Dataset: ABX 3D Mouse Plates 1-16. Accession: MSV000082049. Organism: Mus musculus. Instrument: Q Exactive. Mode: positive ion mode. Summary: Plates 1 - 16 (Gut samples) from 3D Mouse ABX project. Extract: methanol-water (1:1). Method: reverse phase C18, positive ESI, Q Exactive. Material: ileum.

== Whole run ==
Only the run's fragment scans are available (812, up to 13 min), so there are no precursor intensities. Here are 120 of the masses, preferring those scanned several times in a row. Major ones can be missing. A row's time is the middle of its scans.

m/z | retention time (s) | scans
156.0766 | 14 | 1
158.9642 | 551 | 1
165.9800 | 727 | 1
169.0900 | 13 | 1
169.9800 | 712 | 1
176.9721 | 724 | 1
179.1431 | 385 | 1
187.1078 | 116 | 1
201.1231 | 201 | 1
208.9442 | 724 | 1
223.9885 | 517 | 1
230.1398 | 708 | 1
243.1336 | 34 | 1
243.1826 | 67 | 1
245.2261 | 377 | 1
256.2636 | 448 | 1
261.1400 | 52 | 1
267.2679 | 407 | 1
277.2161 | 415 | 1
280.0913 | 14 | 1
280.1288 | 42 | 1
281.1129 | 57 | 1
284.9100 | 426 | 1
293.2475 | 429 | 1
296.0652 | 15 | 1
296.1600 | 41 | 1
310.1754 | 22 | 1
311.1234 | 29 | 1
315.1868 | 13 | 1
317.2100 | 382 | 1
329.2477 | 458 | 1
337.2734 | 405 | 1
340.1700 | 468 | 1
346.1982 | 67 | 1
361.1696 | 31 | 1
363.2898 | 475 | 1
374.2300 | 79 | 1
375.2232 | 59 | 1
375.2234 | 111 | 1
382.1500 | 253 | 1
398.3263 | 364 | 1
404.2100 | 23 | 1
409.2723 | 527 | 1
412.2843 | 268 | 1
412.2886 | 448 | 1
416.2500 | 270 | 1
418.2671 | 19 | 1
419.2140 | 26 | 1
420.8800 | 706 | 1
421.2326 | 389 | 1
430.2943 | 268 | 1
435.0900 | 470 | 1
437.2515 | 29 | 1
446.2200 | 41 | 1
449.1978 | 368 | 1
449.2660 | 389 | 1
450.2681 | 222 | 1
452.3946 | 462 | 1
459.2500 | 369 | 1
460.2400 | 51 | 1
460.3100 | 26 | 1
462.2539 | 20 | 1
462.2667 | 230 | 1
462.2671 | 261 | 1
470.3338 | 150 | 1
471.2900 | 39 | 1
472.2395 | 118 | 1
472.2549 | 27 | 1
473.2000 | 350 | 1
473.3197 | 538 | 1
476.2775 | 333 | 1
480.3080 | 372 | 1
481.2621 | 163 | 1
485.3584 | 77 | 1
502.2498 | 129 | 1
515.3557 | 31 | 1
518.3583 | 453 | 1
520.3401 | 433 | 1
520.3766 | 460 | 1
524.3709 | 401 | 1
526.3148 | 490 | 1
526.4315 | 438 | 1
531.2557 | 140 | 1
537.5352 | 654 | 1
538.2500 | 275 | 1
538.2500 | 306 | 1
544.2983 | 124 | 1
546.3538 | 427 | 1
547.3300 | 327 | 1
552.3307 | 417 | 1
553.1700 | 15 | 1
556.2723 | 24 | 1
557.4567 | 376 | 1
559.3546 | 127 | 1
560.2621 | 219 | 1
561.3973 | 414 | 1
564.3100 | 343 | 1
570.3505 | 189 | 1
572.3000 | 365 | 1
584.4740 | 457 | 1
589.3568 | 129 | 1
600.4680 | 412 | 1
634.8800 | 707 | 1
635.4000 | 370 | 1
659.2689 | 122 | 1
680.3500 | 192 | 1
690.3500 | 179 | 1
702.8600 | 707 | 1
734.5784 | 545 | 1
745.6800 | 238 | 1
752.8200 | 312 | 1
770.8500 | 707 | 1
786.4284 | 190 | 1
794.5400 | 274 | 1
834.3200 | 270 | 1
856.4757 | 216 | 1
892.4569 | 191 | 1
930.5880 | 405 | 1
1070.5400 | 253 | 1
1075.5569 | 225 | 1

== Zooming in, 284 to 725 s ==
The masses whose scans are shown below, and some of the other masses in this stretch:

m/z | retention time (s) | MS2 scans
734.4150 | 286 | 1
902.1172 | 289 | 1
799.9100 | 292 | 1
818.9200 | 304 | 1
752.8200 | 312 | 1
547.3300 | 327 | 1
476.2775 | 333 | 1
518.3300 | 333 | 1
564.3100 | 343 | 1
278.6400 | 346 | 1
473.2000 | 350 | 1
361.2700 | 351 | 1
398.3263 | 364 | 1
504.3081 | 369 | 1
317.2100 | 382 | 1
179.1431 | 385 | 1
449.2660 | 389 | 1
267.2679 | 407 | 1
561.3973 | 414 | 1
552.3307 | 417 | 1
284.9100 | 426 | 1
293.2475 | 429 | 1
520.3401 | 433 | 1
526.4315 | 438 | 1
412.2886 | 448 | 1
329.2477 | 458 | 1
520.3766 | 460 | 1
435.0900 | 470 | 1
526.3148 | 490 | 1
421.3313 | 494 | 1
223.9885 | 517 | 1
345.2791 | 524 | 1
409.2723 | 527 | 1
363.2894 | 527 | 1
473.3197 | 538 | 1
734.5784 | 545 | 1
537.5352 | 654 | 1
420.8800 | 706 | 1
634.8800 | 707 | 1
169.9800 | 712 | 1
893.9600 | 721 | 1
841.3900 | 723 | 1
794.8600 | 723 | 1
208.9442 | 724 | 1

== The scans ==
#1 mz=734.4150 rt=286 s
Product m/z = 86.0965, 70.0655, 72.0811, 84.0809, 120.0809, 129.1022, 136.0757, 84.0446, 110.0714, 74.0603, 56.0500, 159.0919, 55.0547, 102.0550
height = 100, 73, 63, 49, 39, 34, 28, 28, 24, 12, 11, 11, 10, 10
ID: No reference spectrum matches. No confident formula. By mass alone: 159.0919 C10H11N2+, 136.0757 C8H10NO+, 120.0809 C8H10N+, 110.0714 C5H8N3+, 102.0550 C4H8NO2+, 86.0965 C5H12N+, 84.0809 C5H10N+, 84.0446 C4H6NO+, 74.0603 C3H8NO+, 72.0811 C4H10N+, 70.0655 C4H8N+, 56.0500 C3H6N+, 55.0547 C4H7+. Often a marker: 136.0757 (tyrosine immonium), 120.0809 (phenylalanine immonium), 110.0714 (histidine immonium); isomers are possible.

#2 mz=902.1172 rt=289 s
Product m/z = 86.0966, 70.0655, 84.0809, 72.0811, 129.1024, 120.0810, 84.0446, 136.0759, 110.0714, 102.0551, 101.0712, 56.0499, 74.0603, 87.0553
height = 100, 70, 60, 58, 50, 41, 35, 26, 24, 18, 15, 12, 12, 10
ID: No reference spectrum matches. No confident formula. By mass alone: 136.0759 C8H10NO+, 129.1024 C6H13N2O+, 120.0810 C8H10N+, 110.0714 C5H8N3+, 102.0551 C4H8NO2+, 101.0712 C4H9N2O+, 87.0553 C3H7N2O+, 86.0966 C5H12N+, 84.0809 C5H10N+, 84.0446 C4H6NO+, 74.0603 C3H8NO+, 72.0811 C4H10N+, 70.0655 C4H8N+, 56.0499 C3H6N+. Often a marker: 136.0759 (tyrosine immonium), 120.0810 (phenylalanine immonium), 110.0714 (histidine immonium); isomers are possible.

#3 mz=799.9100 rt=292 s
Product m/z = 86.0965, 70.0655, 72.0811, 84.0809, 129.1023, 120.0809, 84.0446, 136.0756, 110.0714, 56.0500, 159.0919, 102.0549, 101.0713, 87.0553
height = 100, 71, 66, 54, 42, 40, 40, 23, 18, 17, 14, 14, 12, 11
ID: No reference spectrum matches. No confident formula. By mass alone: 159.0919 C10H11N2+, 129.1023 C6H13N2O+, 120.0809 C8H10N+, 110.0714 C5H8N3+, 102.0549 C4H8NO2+, 101.0713 C4H9N2O+, 87.0553 C3H7N2O+, 86.0965 C5H12N+, 84.0809 C5H10N+, 84.0446 C4H6NO+, 72.0811 C4H10N+, 70.0655 C4H8N+, 56.0500 C3H6N+. Often a marker: 120.0809 (phenylalanine immonium), 110.0714 (histidine immonium), 86.0965 (leucine or isoleucine immonium); isomers are possible.

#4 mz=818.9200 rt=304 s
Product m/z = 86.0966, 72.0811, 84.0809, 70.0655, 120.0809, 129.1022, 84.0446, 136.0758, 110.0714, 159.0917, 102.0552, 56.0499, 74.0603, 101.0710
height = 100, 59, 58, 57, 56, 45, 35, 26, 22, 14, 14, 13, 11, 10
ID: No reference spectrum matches. No confident formula. By mass alone: 159.0917 C10H11N2+, 136.0758 C8H10NO+, 120.0809 C8H10N+, 110.0714 C5H8N3+, 102.0552 C4H8NO2+, 101.0710 C4H9N2O+, 86.0966 C5H12N+, 84.0809 C5H10N+, 84.0446 C4H6NO+, 74.0603 C3H8NO+, 72.0811 C4H10N+, 70.0655 C4H8N+, 56.0499 C3H6N+. Often a marker: 136.0758 (tyrosine immonium), 120.0809 (phenylalanine immonium), 110.0714 (histidine immonium); isomers are possible.

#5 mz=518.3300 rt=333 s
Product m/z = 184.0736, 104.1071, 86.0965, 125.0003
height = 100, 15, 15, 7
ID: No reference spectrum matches. Tentative formulas, best first: C24H49NNaO9+ 0.45. By mass alone: 104.1071 C5H14NO+, 86.0965 C5H12N+. Often a marker: 104.1071 (choline); isomers are possible.

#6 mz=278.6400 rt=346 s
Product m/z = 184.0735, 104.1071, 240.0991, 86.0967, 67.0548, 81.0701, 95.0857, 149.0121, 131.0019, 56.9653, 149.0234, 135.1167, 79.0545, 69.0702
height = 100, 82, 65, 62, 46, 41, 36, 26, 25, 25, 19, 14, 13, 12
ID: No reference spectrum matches. No confident formula. By mass alone: 69.0702 C5H9+, 67.0548 C5H7+.

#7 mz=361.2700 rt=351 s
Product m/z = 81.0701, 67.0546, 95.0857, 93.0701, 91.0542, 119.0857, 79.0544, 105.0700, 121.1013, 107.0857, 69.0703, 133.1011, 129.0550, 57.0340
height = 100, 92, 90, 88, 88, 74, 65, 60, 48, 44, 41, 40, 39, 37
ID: Formula only (level 4): ion C21H38NaO3+; adduct uncertain.
Peak formulas, by exact mass: 57.0340: C3H5O+ | 67.0546: C5H7+ | 69.0703: C5H9+ | 79.0544: C6H7+ | 81.0701: C6H9+ | 91.0542: C7H7+ | 93.0701: C7H9+ | 95.0857: C7H11+ | 105.0700: C8H9+ | 107.0857: C8H11+ | 119.0857: C9H11+ | 121.1013: C9H13+ | 129.0550: C6H9O3+ | 133.1011: C10H13+

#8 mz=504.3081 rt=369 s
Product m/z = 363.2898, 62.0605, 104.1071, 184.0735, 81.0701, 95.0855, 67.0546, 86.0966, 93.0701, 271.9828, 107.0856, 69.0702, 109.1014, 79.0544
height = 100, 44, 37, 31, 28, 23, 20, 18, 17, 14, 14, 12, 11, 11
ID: Ion formula C25H47NO7P+; adduct and structure open. Estimated probability 1.00. Likely class: Glycerophospholipids. Possibly formed in the source.
Peak formulas, by exact mass: 62.0605: C2H8NO+ | 67.0546: C5H7+ | 69.0702: C5H9+ | 79.0544: C6H7+ | 81.0701: C6H9+ | 86.0966: C5H12N+ | 93.0701: C7H9+ | 95.0855: C7H11+ | 104.1071: C5H14NO+ | 107.0856: C8H11+ | 109.1014: C8H13+ | 184.0735: C5H15NO4P+ | 363.2898: C23H39O3+

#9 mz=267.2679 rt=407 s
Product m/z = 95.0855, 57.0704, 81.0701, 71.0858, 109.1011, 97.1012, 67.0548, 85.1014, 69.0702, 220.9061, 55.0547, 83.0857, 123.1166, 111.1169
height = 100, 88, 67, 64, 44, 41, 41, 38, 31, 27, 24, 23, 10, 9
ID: Ion formula C18H35O+; adduct and structure open. Estimated probability 1.00. Likely class: Fatty Acyls.
Peak formulas, by exact mass: 55.0547: C4H7+ | 57.0704: C4H9+ | 67.0548: C5H7+ | 69.0702: C5H9+ | 71.0858: C5H11+ | 81.0701: C6H9+ | 83.0857: C6H11+ | 85.1014: C6H13+ | 95.0855: C7H11+ | 97.1012: C7H13+ | 109.1011: C8H13+ | 111.1169: C8H15+ | 123.1166: C9H15+

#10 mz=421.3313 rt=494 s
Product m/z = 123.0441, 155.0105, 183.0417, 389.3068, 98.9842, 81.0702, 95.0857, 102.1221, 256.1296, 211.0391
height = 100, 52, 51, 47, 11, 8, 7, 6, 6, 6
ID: C26H45O4+; most likely C26H44O4 as [M+H]+. No structure assigned. Estimated probability 0.95.
Peak formulas, by exact mass: 81.0702: C6H9+ | 95.0857: C7H11+ | 123.0441: C7H7O2+ | 389.3068: C25H41O3+ loss of CH4O

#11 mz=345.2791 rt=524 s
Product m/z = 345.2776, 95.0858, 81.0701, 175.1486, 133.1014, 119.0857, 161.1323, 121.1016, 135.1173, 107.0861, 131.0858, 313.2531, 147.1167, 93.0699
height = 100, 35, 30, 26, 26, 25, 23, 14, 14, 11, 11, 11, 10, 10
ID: Ion formula C23H37O2+; adduct and structure open. Estimated probability 1.00.
Peak formulas, by exact mass: 81.0701: C6H9+ | 93.0699: C7H9+ | 95.0858: C7H11+ | 107.0861: C8H11+ | 119.0857: C9H11+ | 121.1016: C9H13+ | 131.0858: C10H11+ | 133.1014: C10H13+ | 135.1173: C10H15+ | 147.1167: C11H15+ | 161.1323: C12H17+ | 175.1486: C13H19+ | 313.2531: C22H33O+ loss of CH4O | 345.2776: C23H37O2+ precursor

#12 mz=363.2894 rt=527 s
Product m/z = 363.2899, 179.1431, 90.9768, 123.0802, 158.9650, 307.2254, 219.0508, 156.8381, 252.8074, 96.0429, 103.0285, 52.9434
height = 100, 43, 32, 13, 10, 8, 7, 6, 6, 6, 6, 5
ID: Ion formula C23H39O3+; adduct and structure open. A better scan would help confirm this.

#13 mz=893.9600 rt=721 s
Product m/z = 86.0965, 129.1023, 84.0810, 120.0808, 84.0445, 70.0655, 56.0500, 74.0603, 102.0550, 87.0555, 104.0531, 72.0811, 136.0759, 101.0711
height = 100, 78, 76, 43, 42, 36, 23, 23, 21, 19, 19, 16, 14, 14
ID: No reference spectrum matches. No confident formula. By mass alone: 136.0759 C8H10NO+, 129.1023 C6H13N2O+, 120.0808 C8H10N+, 102.0550 C4H8NO2+, 101.0711 C4H9N2O+, 87.0555 C3H7N2O+, 86.0965 C5H12N+, 84.0810 C5H10N+, 84.0445 C4H6NO+, 74.0603 C3H8NO+, 72.0811 C4H10N+, 70.0655 C4H8N+, 56.0500 C3H6N+. Often a marker: 120.0808 (phenylalanine immonium), 86.0965 (leucine or isoleucine immonium), 84.0810 (lysine or pipecolate immonium); isomers are possible.

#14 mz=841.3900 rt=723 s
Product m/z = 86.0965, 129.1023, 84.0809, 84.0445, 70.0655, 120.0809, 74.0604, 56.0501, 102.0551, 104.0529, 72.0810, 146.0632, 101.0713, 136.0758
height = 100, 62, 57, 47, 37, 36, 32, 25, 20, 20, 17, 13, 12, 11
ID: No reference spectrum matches. No confident formula. By mass alone: 136.0758 C8H10NO+, 129.1023 C6H13N2O+, 120.0809 C8H10N+, 102.0551 C4H8NO2+, 101.0713 C4H9N2O+, 86.0965 C5H12N+, 84.0809 C5H10N+, 84.0445 C4H6NO+, 74.0604 C3H8NO+, 72.0810 C4H10N+, 70.0655 C4H8N+, 56.0501 C3H6N+. Often a marker: 120.0809 (phenylalanine immonium), 86.0965 (leucine or isoleucine immonium), 84.0809 (lysine or pipecolate immonium); isomers are possible.

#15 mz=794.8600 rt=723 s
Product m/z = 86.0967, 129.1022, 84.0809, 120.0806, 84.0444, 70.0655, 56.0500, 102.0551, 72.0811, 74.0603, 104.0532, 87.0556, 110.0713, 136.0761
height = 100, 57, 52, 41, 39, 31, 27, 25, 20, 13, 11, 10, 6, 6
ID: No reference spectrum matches. No confident formula. By mass alone: 136.0761 C8H10NO+, 120.0806 C8H10N+, 110.0713 C5H8N3+, 102.0551 C4H8NO2+, 87.0556 C3H7N2O+, 86.0967 C5H12N+, 84.0809 C5H10N+, 84.0444 C4H6NO+, 74.0603 C3H8NO+, 72.0811 C4H10N+, 70.0655 C4H8N+, 56.0500 C3H6N+. Often a marker: 120.0806 (phenylalanine immonium), 86.0967 (leucine or isoleucine immonium), 84.0809 (lysine or pipecolate immonium); isomers are possible.

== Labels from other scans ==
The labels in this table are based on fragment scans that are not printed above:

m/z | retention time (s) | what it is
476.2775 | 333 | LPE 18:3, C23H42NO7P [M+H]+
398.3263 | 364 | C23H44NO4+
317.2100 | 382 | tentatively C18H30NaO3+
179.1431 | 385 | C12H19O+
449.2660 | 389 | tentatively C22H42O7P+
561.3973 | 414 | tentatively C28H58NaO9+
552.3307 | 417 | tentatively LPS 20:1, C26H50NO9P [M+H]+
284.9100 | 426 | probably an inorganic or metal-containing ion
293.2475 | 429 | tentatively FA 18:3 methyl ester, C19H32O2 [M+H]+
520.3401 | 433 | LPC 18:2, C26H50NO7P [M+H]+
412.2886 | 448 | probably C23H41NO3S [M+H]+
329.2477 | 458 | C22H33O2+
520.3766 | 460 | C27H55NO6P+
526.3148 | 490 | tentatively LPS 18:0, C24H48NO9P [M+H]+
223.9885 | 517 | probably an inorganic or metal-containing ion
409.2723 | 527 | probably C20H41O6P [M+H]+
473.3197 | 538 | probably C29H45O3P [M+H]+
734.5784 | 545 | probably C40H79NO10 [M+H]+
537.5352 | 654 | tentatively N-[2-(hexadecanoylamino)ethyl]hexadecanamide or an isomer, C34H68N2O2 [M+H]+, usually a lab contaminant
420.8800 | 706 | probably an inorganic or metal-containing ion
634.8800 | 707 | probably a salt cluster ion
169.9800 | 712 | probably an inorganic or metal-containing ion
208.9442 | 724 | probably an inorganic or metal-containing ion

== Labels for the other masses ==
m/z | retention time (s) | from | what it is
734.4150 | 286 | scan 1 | unknown
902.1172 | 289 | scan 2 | unknown
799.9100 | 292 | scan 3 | unknown
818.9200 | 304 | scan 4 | unknown
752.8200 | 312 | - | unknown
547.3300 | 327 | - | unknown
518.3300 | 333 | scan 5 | unknown
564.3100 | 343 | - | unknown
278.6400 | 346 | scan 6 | unknown
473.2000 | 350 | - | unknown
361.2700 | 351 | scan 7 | C21H38NaO3+
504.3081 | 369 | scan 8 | C25H47NO7P+
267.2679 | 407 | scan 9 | C18H35O+
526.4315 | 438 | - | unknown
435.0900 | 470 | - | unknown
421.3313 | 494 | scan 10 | probably C26H44O4 [M+H]+
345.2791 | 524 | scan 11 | C23H37O2+
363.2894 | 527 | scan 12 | probably C23H39O3+
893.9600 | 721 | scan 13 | unknown
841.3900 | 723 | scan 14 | unknown
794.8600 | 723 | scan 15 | unknown